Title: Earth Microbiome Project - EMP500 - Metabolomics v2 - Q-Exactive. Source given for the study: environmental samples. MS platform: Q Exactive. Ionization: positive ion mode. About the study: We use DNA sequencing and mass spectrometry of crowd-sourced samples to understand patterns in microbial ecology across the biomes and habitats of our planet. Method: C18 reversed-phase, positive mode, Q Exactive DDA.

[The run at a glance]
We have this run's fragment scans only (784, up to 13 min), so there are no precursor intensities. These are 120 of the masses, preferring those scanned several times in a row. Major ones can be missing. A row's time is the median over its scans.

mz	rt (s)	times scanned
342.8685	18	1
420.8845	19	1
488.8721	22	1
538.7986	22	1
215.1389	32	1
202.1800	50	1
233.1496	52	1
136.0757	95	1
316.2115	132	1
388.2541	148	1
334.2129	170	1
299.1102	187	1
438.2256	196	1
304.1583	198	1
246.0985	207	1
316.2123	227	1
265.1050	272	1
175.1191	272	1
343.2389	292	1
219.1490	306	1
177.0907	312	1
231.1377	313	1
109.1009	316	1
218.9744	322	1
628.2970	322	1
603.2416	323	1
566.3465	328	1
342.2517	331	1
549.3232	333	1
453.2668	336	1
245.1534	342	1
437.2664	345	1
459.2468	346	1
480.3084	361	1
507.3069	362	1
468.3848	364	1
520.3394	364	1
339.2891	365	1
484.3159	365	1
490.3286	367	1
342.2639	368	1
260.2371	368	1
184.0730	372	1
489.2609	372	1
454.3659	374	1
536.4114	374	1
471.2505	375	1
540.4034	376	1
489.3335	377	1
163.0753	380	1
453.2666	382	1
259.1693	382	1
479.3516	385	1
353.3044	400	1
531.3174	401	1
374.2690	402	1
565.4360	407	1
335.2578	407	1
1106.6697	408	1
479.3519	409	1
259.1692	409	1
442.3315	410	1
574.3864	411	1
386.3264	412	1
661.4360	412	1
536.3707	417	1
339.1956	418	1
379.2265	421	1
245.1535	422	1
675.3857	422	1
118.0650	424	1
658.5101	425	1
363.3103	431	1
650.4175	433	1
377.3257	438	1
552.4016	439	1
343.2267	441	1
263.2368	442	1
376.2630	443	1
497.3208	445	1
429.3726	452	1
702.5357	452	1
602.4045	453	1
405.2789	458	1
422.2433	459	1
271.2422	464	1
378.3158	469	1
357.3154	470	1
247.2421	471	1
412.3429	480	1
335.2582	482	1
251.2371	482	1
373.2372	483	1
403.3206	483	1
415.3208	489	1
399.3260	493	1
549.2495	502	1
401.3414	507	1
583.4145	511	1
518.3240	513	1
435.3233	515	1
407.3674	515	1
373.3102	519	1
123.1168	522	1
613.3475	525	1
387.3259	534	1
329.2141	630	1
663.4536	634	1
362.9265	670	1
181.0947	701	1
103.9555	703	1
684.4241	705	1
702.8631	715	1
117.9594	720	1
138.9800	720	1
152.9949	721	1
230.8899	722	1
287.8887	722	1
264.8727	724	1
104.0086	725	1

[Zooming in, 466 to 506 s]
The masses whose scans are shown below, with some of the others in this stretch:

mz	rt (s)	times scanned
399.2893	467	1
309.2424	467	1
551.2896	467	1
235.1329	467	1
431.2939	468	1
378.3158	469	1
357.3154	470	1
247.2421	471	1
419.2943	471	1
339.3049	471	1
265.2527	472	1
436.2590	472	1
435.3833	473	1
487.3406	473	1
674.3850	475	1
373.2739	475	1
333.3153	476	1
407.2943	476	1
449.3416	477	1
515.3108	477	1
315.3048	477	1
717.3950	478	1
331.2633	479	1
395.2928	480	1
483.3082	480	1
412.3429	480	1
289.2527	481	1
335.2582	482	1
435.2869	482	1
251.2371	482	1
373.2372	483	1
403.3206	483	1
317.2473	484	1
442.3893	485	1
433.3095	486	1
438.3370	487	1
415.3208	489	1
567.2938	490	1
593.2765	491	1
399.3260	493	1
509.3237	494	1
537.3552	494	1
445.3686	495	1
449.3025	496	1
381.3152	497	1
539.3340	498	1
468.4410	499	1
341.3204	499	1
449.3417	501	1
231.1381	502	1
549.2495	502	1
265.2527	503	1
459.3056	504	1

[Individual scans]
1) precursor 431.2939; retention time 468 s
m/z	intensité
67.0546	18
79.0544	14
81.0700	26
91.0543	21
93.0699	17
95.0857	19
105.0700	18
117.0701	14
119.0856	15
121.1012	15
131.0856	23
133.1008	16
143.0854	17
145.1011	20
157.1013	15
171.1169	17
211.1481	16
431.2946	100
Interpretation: Ion formula probably C30H39O2+.
Assigned peaks:
431.2946 = precursor
211.1481 = C16H19+
171.1169 = C13H15+
157.1013 = C12H13+
145.1011 = C11H13+
143.0854 = C11H11+
133.1008 = C10H13+
131.0856 = C10H11+
119.0856 = C9H11+
117.0701 = C9H9+
105.0700 = C8H9+
95.0857 = C7H11+
93.0699 = C7H9+
91.0543 = C7H7+
81.0700 = C6H9+
79.0544 = C6H7+
67.0546 = C5H7+

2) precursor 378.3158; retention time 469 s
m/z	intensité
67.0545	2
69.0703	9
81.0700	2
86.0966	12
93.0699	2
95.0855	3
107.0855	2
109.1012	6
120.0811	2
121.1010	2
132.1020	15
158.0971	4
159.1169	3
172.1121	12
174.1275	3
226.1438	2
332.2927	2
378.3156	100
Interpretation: By mass alone: 174.1275 C12H16N+, 172.1121 C12H14N+, 159.1169 C12H15+, 132.1020 C6H14NO2+, 120.0811 C8H10N+, 109.1012 C8H13+, 107.0855 C8H11+, 95.0855 C7H11+, 93.0699 C7H9+, 86.0966 C5H12N+, 81.0700 C6H9+, 69.0703 C5H9+, 67.0545 C5H7+. Commonly read as 86.0966 (leucine or isoleucine immonium), though other structures fit. No formula scored well. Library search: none.

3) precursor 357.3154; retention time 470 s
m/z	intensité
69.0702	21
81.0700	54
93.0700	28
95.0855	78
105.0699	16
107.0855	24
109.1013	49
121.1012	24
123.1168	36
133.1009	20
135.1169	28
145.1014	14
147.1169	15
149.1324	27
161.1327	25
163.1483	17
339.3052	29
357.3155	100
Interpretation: Composition C25H41O+; not identified further.
Assigned peaks:
357.3155 = precursor
339.3052 = C25H39+ (H2O lost)
163.1483 = C12H19+
161.1327 = C12H17+
149.1324 = C11H17+
147.1169 = C11H15+
145.1014 = C11H13+
133.1009 = C10H13+
123.1168 = C9H15+
109.1013 = C8H13+
107.0855 = C8H11+
105.0699 = C8H9+
95.0855 = C7H11+
93.0700 = C7H9+
81.0700 = C6H9+
69.0702 = C5H9+

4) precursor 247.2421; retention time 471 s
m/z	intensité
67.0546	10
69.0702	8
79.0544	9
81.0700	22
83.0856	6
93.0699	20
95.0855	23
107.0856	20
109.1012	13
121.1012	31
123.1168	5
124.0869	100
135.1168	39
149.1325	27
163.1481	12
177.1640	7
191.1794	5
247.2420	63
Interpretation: Composition C18H31+; not identified further.
Structure candidates, most likely first:
octadeca-7,9,12-trien-6-ol, CCCCCC=CCC=CC=CC(O)CCCCC as [M+H-H2O]+ (16%)
octadeca-9,12,15-trien-8-ol, CCC=CCC=CCC=CC(O)CCCCCCC as [M+H-H2O]+ (8%)
octadeca-3,6,9,12-tetraene, CCC=CCC=CCC=CCC=CCCCCC as [M+H]+ (6%)
something else (70%)
Assigned peaks:
247.2420 = precursor
191.1794 = C14H23+ (C4H8 lost)
177.1640 = C13H21+ (C5H10 lost)
163.1481 = C12H19+ (C6H12 lost)
149.1325 = C11H17+ (C7H14 lost)
123.1168 = C9H15+
109.1012 = C8H13+
107.0856 = C8H11+
95.0855 = C7H11+
93.0699 = C7H9+
83.0856 = C6H11+
81.0700 = C6H9+
79.0544 = C6H7+
69.0702 = C5H9+
67.0546 = C5H7+

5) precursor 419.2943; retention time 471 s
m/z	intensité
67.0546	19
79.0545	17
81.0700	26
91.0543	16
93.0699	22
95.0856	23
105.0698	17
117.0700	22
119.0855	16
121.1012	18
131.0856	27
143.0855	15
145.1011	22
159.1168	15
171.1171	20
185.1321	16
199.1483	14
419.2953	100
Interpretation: Ion formula probably C29H39O2+.
Assigned peaks:
419.2953 = precursor
199.1483 = C15H19+
185.1321 = C14H17+
171.1171 = C13H15+
159.1168 = C12H15+
145.1011 = C11H13+
143.0855 = C11H11+
131.0856 = C10H11+
119.0855 = C9H11+
117.0700 = C9H9+
105.0698 = C8H9+
95.0856 = C7H11+
93.0699 = C7H9+
91.0543 = C7H7+
81.0700 = C6H9+
79.0545 = C6H7+
67.0546 = C5H7+

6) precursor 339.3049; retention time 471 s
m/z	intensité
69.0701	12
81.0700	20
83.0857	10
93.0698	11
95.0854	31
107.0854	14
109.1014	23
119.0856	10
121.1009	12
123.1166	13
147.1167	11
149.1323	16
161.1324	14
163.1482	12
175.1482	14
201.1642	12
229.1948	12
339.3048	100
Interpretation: Ion formula probably C25H39+.
Structure candidates for C25H42O2 [M+H-2H2O]+, most likely first:
CC(=CCCC(C)C1CCC2(C)CC3(O)C(C)CCC3C(C)=CCC12)CO (11%)
CC(=CCCC(C)C1(O)CCC(C)=CCC=C(C)CCC=C(C)CC1)CO (4%)
something else (85%)
Assigned peaks:
339.3048 = precursor
229.1948 = C17H25+
201.1642 = C15H21+
175.1482 = C13H19+
163.1482 = C12H19+
161.1324 = C12H17+
149.1323 = C11H17+
147.1167 = C11H15+
123.1166 = C9H15+
119.0856 = C9H11+
109.1014 = C8H13+
107.0854 = C8H11+
95.0854 = C7H11+
93.0698 = C7H9+
83.0857 = C6H11+
81.0700 = C6H9+
69.0701 = C5H9+

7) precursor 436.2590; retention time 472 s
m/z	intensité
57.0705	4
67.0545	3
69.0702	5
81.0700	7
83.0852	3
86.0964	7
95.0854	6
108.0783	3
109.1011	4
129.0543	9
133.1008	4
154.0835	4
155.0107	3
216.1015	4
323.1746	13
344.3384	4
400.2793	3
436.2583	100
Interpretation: By mass alone: 133.1008 C10H13+, 109.1011 C8H13+, 95.0854 C7H11+, 86.0964 C5H12N+, 83.0852 C6H11+, 81.0700 C6H9+, 69.0702 C5H9+, 67.0545 C5H7+, 57.0705 C4H9+. Commonly read as 86.0964 (leucine or isoleucine immonium), though other structures fit. No formula scored well. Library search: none.

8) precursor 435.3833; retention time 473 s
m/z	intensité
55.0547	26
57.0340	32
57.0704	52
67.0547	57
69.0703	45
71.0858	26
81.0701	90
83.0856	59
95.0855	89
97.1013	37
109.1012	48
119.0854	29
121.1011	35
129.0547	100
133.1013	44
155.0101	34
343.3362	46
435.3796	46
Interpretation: Composition C28H51O3+; not identified further.
Assigned peaks:
435.3796 = precursor
343.3362 = C25H43+ (C3H8O3 lost)
133.1013 = C10H13+
129.0547 = C6H9O3+
119.0854 = C9H11+
109.1012 = C8H13+
97.1013 = C7H13+
95.0855 = C7H11+
83.0856 = C6H11+
81.0701 = C6H9+
71.0858 = C5H11+
69.0703 = C5H9+
67.0547 = C5H7+
57.0704 = C4H9+
57.0340 = C3H5O+
55.0547 = C4H7+

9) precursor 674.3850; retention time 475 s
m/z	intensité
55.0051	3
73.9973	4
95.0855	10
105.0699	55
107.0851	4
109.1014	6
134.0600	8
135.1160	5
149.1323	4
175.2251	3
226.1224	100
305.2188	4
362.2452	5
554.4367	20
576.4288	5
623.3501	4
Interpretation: By mass alone: 109.1014 C8H13+, 105.0699 C8H9+, 95.0855 C7H11+. No formula scored well. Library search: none.

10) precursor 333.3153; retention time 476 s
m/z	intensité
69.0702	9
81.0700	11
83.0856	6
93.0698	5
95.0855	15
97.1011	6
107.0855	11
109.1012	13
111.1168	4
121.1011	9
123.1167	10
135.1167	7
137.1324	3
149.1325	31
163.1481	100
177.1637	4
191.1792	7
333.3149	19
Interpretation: Composition C23H41O+; not identified further. Class: Prenol lipids.
Assigned peaks:
333.3149 = precursor
191.1792 = C14H23+
163.1481 = C12H19+
149.1325 = C11H17+
123.1167 = C9H15+
111.1168 = C8H15+
109.1012 = C8H13+
107.0855 = C8H11+
97.1011 = C7H13+
95.0855 = C7H11+
93.0698 = C7H9+
83.0856 = C6H11+
81.0700 = C6H9+
69.0702 = C5H9+

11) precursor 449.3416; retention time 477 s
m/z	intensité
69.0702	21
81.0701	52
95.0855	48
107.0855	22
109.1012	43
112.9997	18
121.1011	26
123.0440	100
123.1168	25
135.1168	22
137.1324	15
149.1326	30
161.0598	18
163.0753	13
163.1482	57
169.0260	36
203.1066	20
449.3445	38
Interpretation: Ion formula probably C31H45O2+. This scan alone may not settle the call.
Assigned peaks:
449.3445 = precursor
203.1066 = C13H15O2+
163.1482 = C12H19+
163.0753 = C10H11O2+
161.0598 = C10H9O2+
149.1326 = C11H17+
137.1324 = C10H17+
123.1168 = C9H15+
123.0440 = C7H7O2+
109.1012 = C8H13+
107.0855 = C8H11+
95.0855 = C7H11+
81.0701 = C6H9+
69.0702 = C5H9+

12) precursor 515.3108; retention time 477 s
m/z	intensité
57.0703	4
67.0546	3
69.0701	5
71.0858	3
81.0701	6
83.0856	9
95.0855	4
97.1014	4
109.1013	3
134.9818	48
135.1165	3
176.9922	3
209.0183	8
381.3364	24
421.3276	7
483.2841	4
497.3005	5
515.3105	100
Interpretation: Tentative formulas, best first: C25H49NaO7P+, score 0.77. The first would be C25H49O7P as [M+Na]+. If C25H49NaO7P+: fragments: 497.3005 C25H47NaO6P+, 483.2841 C24H45NaO6P+, 421.3276 C24H46NaO4+, 381.3364 C24H45O3+, 209.0183 C4H11NaO6P+, 176.9922 C3H7NaO5P+, 134.9818 CH5NaO4P+, 109.1013 C8H13+, 97.1014 C7H13+, 95.0855 C7H11+, 83.0856 C6H11+, 81.0701 C6H9+, 71.0858 C5H11+, 69.0701 C5H9+, 67.0546 C5H7+, 57.0703 C4H9+. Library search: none.

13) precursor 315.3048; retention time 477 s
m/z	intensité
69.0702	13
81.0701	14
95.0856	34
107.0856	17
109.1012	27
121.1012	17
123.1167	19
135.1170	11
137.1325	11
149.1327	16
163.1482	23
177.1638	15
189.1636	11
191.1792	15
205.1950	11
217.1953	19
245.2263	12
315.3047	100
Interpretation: Composition C23H39+; not identified further.
Assigned peaks:
315.3047 = precursor
245.2263 = C18H29+ (C5H10 lost)
217.1953 = C16H25+ (C7H14 lost)
205.1950 = C15H25+
191.1792 = C14H23+
189.1636 = C14H21+
177.1638 = C13H21+
163.1482 = C12H19+
149.1327 = C11H17+
137.1325 = C10H17+
123.1167 = C9H15+
109.1012 = C8H13+
107.0856 = C8H11+
95.0856 = C7H11+
81.0701 = C6H9+
69.0702 = C5H9+

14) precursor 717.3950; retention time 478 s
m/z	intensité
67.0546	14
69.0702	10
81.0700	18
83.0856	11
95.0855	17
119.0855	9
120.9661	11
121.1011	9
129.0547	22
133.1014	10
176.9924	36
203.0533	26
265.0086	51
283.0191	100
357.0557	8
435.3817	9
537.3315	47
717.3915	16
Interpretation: Neutral losses: C6H12O6 to 537.3315. By mass alone: 133.1014 C10H13+, 129.0547 C6H9O3+, 119.0855 C9H11+, 95.0855 C7H11+, 83.0856 C6H11+, 81.0700 C6H9+, 69.0702 C5H9+, 67.0546 C5H7+. No formula scored well. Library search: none.

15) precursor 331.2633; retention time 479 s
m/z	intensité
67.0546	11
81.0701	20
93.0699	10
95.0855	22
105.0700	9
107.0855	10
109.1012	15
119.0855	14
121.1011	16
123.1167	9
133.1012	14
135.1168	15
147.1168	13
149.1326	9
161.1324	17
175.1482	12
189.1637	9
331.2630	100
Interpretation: Tentatively the lipid FA 22:4;O (C22H36O3, [M+H-H2O]+).
Assigned peaks:
331.2630 = precursor
189.1637 = C14H21+
175.1482 = C13H19+
161.1324 = C12H17+
149.1326 = C11H17+
147.1168 = C11H15+
133.1012 = C10H13+
123.1167 = C9H15+
119.0855 = C9H11+
109.1012 = C8H13+
107.0855 = C8H11+
105.0700 = C8H9+
95.0855 = C7H11+
93.0699 = C7H9+
81.0701 = C6H9+
67.0546 = C5H7+

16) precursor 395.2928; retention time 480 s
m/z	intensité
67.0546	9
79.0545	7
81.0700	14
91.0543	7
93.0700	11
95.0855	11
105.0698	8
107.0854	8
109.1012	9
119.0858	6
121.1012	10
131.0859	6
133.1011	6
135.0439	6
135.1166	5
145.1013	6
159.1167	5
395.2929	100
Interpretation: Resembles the [M+H-H2O]+ spectrum of enoxolone (CC1(C(=O)O)CCC2(C)CCC3(C)C(=CC(=O)C4C5(C)CCC(O)C(C)(C)C5CCC43C)C2C1, m/z 453.3363); the precursor differs by -C3H6O. Ion formula C27H39O2+. The scaffold is a hypothesis.
Assigned peaks:
395.2929 = precursor
159.1167 = C12H15+
145.1013 = C11H13+
133.1011 = C10H13+
131.0859 = C10H11+
119.0858 = C9H11+
109.1012 = C8H13+
107.0854 = C8H11+
105.0698 = C8H9+
95.0855 = C7H11+
93.0700 = C7H9+
91.0543 = C7H7+
81.0700 = C6H9+
79.0545 = C6H7+
67.0546 = C5H7+

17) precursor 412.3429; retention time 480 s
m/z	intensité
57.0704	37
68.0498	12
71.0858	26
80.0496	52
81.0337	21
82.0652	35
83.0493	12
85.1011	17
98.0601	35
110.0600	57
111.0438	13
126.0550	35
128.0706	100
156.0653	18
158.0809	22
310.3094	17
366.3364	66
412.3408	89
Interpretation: Precursor ion composition C24H46NO4+; no structure assigned.
Assigned peaks:
412.3408 = precursor
366.3364 = C23H44NO2+ (CH2O2 lost)
310.3094 = C20H40NO+
158.0809 = C7H12NO3+
156.0653 = C7H10NO3+
128.0706 = C6H10NO2+
126.0550 = C6H8NO2+
111.0438 = C6H7O2+
110.0600 = C6H8NO+
98.0601 = C5H8NO+
85.1011 = C6H13+
83.0493 = C5H7O+
82.0652 = C5H8N+
81.0337 = C5H5O+
80.0496 = C5H6N+
71.0858 = C5H11+
68.0498 = C4H6N+
57.0704 = C4H9+

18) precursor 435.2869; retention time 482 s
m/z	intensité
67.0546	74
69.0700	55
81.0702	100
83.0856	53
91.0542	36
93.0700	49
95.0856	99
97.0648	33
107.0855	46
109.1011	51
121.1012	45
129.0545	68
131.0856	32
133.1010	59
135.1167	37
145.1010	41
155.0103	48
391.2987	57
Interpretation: Tentative formulas, best first: C22H44O6P+, score 0.76; C27H40NaO3+, score 0.09. The first would be C22H43O6P as [M+H]+. If C22H44O6P+: assigned ions: 391.2987 C21H44O4P+, 155.0103 C3H8O5P+, 145.1010 C11H13+, 133.1010 C10H13+, 131.0856 C10H11+, 129.0545 C6H9O3+, 109.1011 C8H13+, 107.0855 C8H11+, 97.0648 C6H9O+, 95.0856 C7H11+, 93.0700 C7H9+, 91.0542 C7H7+, 83.0856 C6H11+, 81.0702 C6H9+, 69.0700 C5H9+, 67.0546 C5H7+. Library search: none.

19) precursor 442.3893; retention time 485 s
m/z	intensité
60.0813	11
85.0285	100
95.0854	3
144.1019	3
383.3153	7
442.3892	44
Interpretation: Fragments are those of a acylcarnitine. Mass fits CAR 19:0, C26H51NO4, as [M+H]+.
Assigned peaks:
442.3892 = precursor
383.3153 = C23H43O4+ (C3H9N lost)
85.0285 = C4H5O2+
60.0813 = C3H10N+

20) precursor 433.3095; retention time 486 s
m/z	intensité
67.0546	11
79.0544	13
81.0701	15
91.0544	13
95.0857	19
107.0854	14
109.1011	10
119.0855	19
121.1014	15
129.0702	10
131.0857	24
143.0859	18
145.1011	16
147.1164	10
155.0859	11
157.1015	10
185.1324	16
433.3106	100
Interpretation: Composition C30H41O2+; not identified further.
Assigned peaks:
433.3106 = precursor
185.1324 = C14H17+
157.1015 = C12H13+
155.0859 = C12H11+
147.1164 = C11H15+
145.1011 = C11H13+
143.0859 = C11H11+
131.0857 = C10H11+
129.0702 = C10H9+
119.0855 = C9H11+
109.1011 = C8H13+
107.0854 = C8H11+
95.0857 = C7H11+
91.0544 = C7H7+
81.0701 = C6H9+
79.0544 = C6H7+
67.0546 = C5H7+

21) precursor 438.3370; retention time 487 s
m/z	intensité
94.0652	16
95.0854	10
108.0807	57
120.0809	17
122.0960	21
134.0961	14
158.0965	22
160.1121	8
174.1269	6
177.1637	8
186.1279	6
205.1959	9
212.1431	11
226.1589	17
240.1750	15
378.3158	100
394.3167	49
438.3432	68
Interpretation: Neutral losses: C2H4O2 to 378.3158. By mass alone: 174.1269 C12H16N+, 160.1121 C11H14N+, 158.0965 C11H12N+, 134.0961 C9H12N+, 122.0960 C8H12N+, 120.0809 C8H10N+, 108.0807 C7H10N+, 95.0854 C7H11+, 94.0652 C6H8N+. Commonly read as 120.0809 (phenylalanine immonium), though other structures fit. No formula scored well. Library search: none.

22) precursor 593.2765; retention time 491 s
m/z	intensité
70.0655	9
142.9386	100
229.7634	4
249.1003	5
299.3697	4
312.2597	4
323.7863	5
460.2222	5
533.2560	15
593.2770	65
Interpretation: Neutral losses: C2H4O2 to 533.2560. By mass alone: 70.0655 C4H8N+. No formula scored well. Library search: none.

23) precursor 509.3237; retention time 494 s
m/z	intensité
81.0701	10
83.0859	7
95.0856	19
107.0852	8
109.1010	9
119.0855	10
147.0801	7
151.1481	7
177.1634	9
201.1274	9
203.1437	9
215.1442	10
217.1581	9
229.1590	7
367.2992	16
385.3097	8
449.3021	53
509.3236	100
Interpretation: Likely formula C30H46O5 ([M+Na]+, ion C30H46NaO5+).
Assigned peaks:
509.3236 = precursor
449.3021 = C28H42NaO3+ (C2H4O2 lost)
385.3097 = C26H41O2+
367.2992 = C26H39O+
229.1590 = C16H21O+
217.1581 = C15H21O+
203.1437 = C14H19O+
201.1274 = C14H17O+
177.1634 = C13H21+
151.1481 = C11H19+
147.0801 = C10H11O+
119.0855 = C9H11+
109.1010 = C8H13+
107.0852 = C8H11+
95.0856 = C7H11+
83.0859 = C6H11+
81.0701 = C6H9+

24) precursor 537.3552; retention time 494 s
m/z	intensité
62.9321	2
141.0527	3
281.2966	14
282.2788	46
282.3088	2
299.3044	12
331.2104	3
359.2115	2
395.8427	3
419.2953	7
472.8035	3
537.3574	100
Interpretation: Composition C32H50NaO5+; not identified further. Another ion of the same compound would help confirm this.

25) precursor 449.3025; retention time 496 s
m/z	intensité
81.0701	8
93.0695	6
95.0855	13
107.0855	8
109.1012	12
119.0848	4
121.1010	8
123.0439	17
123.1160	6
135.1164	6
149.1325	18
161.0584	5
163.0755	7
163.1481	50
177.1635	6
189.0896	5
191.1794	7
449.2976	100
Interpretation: By mass alone: 163.1481 C12H19+, 149.1325 C11H17+, 123.1160 C9H15+, 123.0439 C7H7O2+, 119.0848 C9H11+, 109.1012 C8H13+, 107.0855 C8H11+, 95.0855 C7H11+, 93.0695 C7H9+, 81.0701 C6H9+. Tentative formulas, best first: C25H41N2O5+, score 0.13. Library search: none.

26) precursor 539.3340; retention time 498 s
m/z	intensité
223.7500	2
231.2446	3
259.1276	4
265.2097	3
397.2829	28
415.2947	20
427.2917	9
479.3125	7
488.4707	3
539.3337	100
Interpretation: Composition C31H48NaO6+; not identified further. Another ion of the same compound would help confirm this.

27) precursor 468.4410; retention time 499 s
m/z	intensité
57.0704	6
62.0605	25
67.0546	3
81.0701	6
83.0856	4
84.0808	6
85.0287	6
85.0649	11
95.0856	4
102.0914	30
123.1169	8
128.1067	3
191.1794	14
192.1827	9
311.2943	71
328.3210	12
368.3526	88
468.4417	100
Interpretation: [M+H]+ of C29H57NO3; probably CCCCCCCCCCCCCCCCCC(=O)OCCN1C(C)(C)CC(O)CC1(C)C or a near isomer.
Assigned peaks:
468.4417 = precursor
368.3526 = C23H46NO2+
328.3210 = C20H42NO2+
311.2943 = C20H39O2+
191.1794 = C14H23+
123.1169 = C9H15+
102.0914 = C5H12NO+
95.0856 = C7H11+
85.0649 = C5H9O+
85.0287 = C4H5O2+
84.0808 = C5H10N+
83.0856 = C6H11+
81.0701 = C6H9+
62.0605 = C2H8NO+
57.0704 = C4H9+

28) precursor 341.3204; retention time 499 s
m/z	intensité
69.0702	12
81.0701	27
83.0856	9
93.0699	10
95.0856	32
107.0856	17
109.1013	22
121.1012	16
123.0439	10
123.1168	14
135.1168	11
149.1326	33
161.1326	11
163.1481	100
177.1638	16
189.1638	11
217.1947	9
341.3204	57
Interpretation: Composition C25H41+; not identified further.
Assigned peaks:
341.3204 = precursor
217.1947 = C16H25+
189.1638 = C14H21+
177.1638 = C13H21+
163.1481 = C12H19+
161.1326 = C12H17+
149.1326 = C11H17+
123.1168 = C9H15+
109.1013 = C8H13+
107.0856 = C8H11+
95.0856 = C7H11+
93.0699 = C7H9+
83.0856 = C6H11+
81.0701 = C6H9+
69.0702 = C5H9+

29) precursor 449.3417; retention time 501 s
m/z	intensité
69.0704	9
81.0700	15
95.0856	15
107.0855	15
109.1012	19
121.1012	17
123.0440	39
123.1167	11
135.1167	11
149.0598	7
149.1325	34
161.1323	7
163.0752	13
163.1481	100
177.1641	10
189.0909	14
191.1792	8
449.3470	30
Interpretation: Ion formula probably C31H45O2+.
Assigned peaks:
191.1792 = C14H23+
189.0909 = C12H13O2+
177.1641 = C13H21+
163.1481 = C12H19+
163.0752 = C10H11O2+
161.1323 = C12H17+
149.1325 = C11H17+
149.0598 = C9H9O2+
123.1167 = C9H15+
123.0440 = C7H7O2+
109.1012 = C8H13+
107.0855 = C8H11+
95.0856 = C7H11+
81.0700 = C6H9+
69.0704 = C5H9+

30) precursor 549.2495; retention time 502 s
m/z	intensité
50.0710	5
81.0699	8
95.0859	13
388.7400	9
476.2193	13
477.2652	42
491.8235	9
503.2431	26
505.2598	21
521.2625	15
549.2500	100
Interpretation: Ion formula probably C33H33N4O4+.
Structure candidates for C33H32N4O4 [M+H]+, most likely first:
C=Cc1c(C)c2cc3nc4c5c6[nH]c(cc7nc(cc1[nH]2)C(C)=C7CC)c(C)c6C(=O)OC5(O)C(=O)CCC4C3C (9%)
C=CC1=C(C)c2cc3[nH]c(c4c5[nH]c(cc6nc(cc1n2)C(C)=C6CC)c(C)c5C(=O)OC4=O)C(CCC=O)C3C (in silico) (5%)
something else (86%)
Assigned peaks:
549.2500 = precursor
505.2598 = C32H33N4O2+ (CO2 lost)
503.2431 = C32H31N4O2+ (CH2O2 lost)
477.2652 = C31H33N4O+ (C2O3 lost)
476.2193 = C30H28N4O2+•
95.0859 = C7H11+
81.0699 = C6H9+

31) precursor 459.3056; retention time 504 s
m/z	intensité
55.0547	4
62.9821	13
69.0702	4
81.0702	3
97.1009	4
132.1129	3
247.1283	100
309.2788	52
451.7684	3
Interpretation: Tentative formulas, best first: C23H43N2O7+, score 0.51. If C23H43N2O7+: fragments: 309.2788 C20H37O2+, 247.1283 C10H19N2O5+, 97.1009 C7H13+, 69.0702 C5H9+, 55.0547 C4H7+. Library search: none.

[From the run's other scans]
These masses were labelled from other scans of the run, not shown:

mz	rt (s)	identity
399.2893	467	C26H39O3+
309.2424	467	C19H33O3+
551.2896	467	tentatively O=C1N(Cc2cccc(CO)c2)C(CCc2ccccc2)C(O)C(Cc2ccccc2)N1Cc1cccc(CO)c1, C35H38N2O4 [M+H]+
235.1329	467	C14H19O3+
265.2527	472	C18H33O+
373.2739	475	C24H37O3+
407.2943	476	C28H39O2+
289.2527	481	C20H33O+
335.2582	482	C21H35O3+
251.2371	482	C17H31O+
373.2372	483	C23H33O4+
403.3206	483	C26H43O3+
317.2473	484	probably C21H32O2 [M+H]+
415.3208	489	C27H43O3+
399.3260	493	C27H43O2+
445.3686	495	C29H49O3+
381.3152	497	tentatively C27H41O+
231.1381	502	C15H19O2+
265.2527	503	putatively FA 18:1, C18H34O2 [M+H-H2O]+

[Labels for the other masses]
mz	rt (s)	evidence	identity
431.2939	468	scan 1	tentatively C30H39O2+
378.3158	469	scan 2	unknown
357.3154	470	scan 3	C25H41O+
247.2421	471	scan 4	C18H31+
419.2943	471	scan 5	tentatively C29H39O2+
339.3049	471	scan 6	tentatively C25H39+
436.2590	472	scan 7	unknown
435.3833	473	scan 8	C28H51O3+
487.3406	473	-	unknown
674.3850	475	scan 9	unknown
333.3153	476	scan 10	C23H41O+
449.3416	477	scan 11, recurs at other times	tentatively C31H45O2+ (perhaps background, or a peak's tail)
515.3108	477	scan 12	unknown
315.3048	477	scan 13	C23H39+
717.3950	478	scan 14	unknown
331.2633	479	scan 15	tentatively FA 22:4;O, C22H36O3 [M+H-H2O]+
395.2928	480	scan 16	C27H39O2+
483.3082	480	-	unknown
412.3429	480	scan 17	C24H46NO4+
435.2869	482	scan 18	unknown
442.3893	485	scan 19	CAR 19:0, C26H51NO4 [M+H]+
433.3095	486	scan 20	C30H41O2+
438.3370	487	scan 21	unknown
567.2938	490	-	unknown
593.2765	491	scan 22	unknown
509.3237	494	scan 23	probably C30H46O5 [M+Na]+
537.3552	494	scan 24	probably C32H50NaO5+
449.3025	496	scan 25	unknown
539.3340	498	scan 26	probably C31H48NaO6+
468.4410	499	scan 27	likely CCCCCCCCCCCCCCCCCC(=O)OCCN1C(C)(C)CC(O)CC1(C)C or an isomer, C29H57NO3 [M+H]+, usually a lab contaminant
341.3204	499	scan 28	C25H41+
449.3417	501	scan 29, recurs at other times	tentatively C31H45O2+ (perhaps background, or a peak's tail)
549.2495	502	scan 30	tentatively C33H33N4O4+
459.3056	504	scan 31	unknown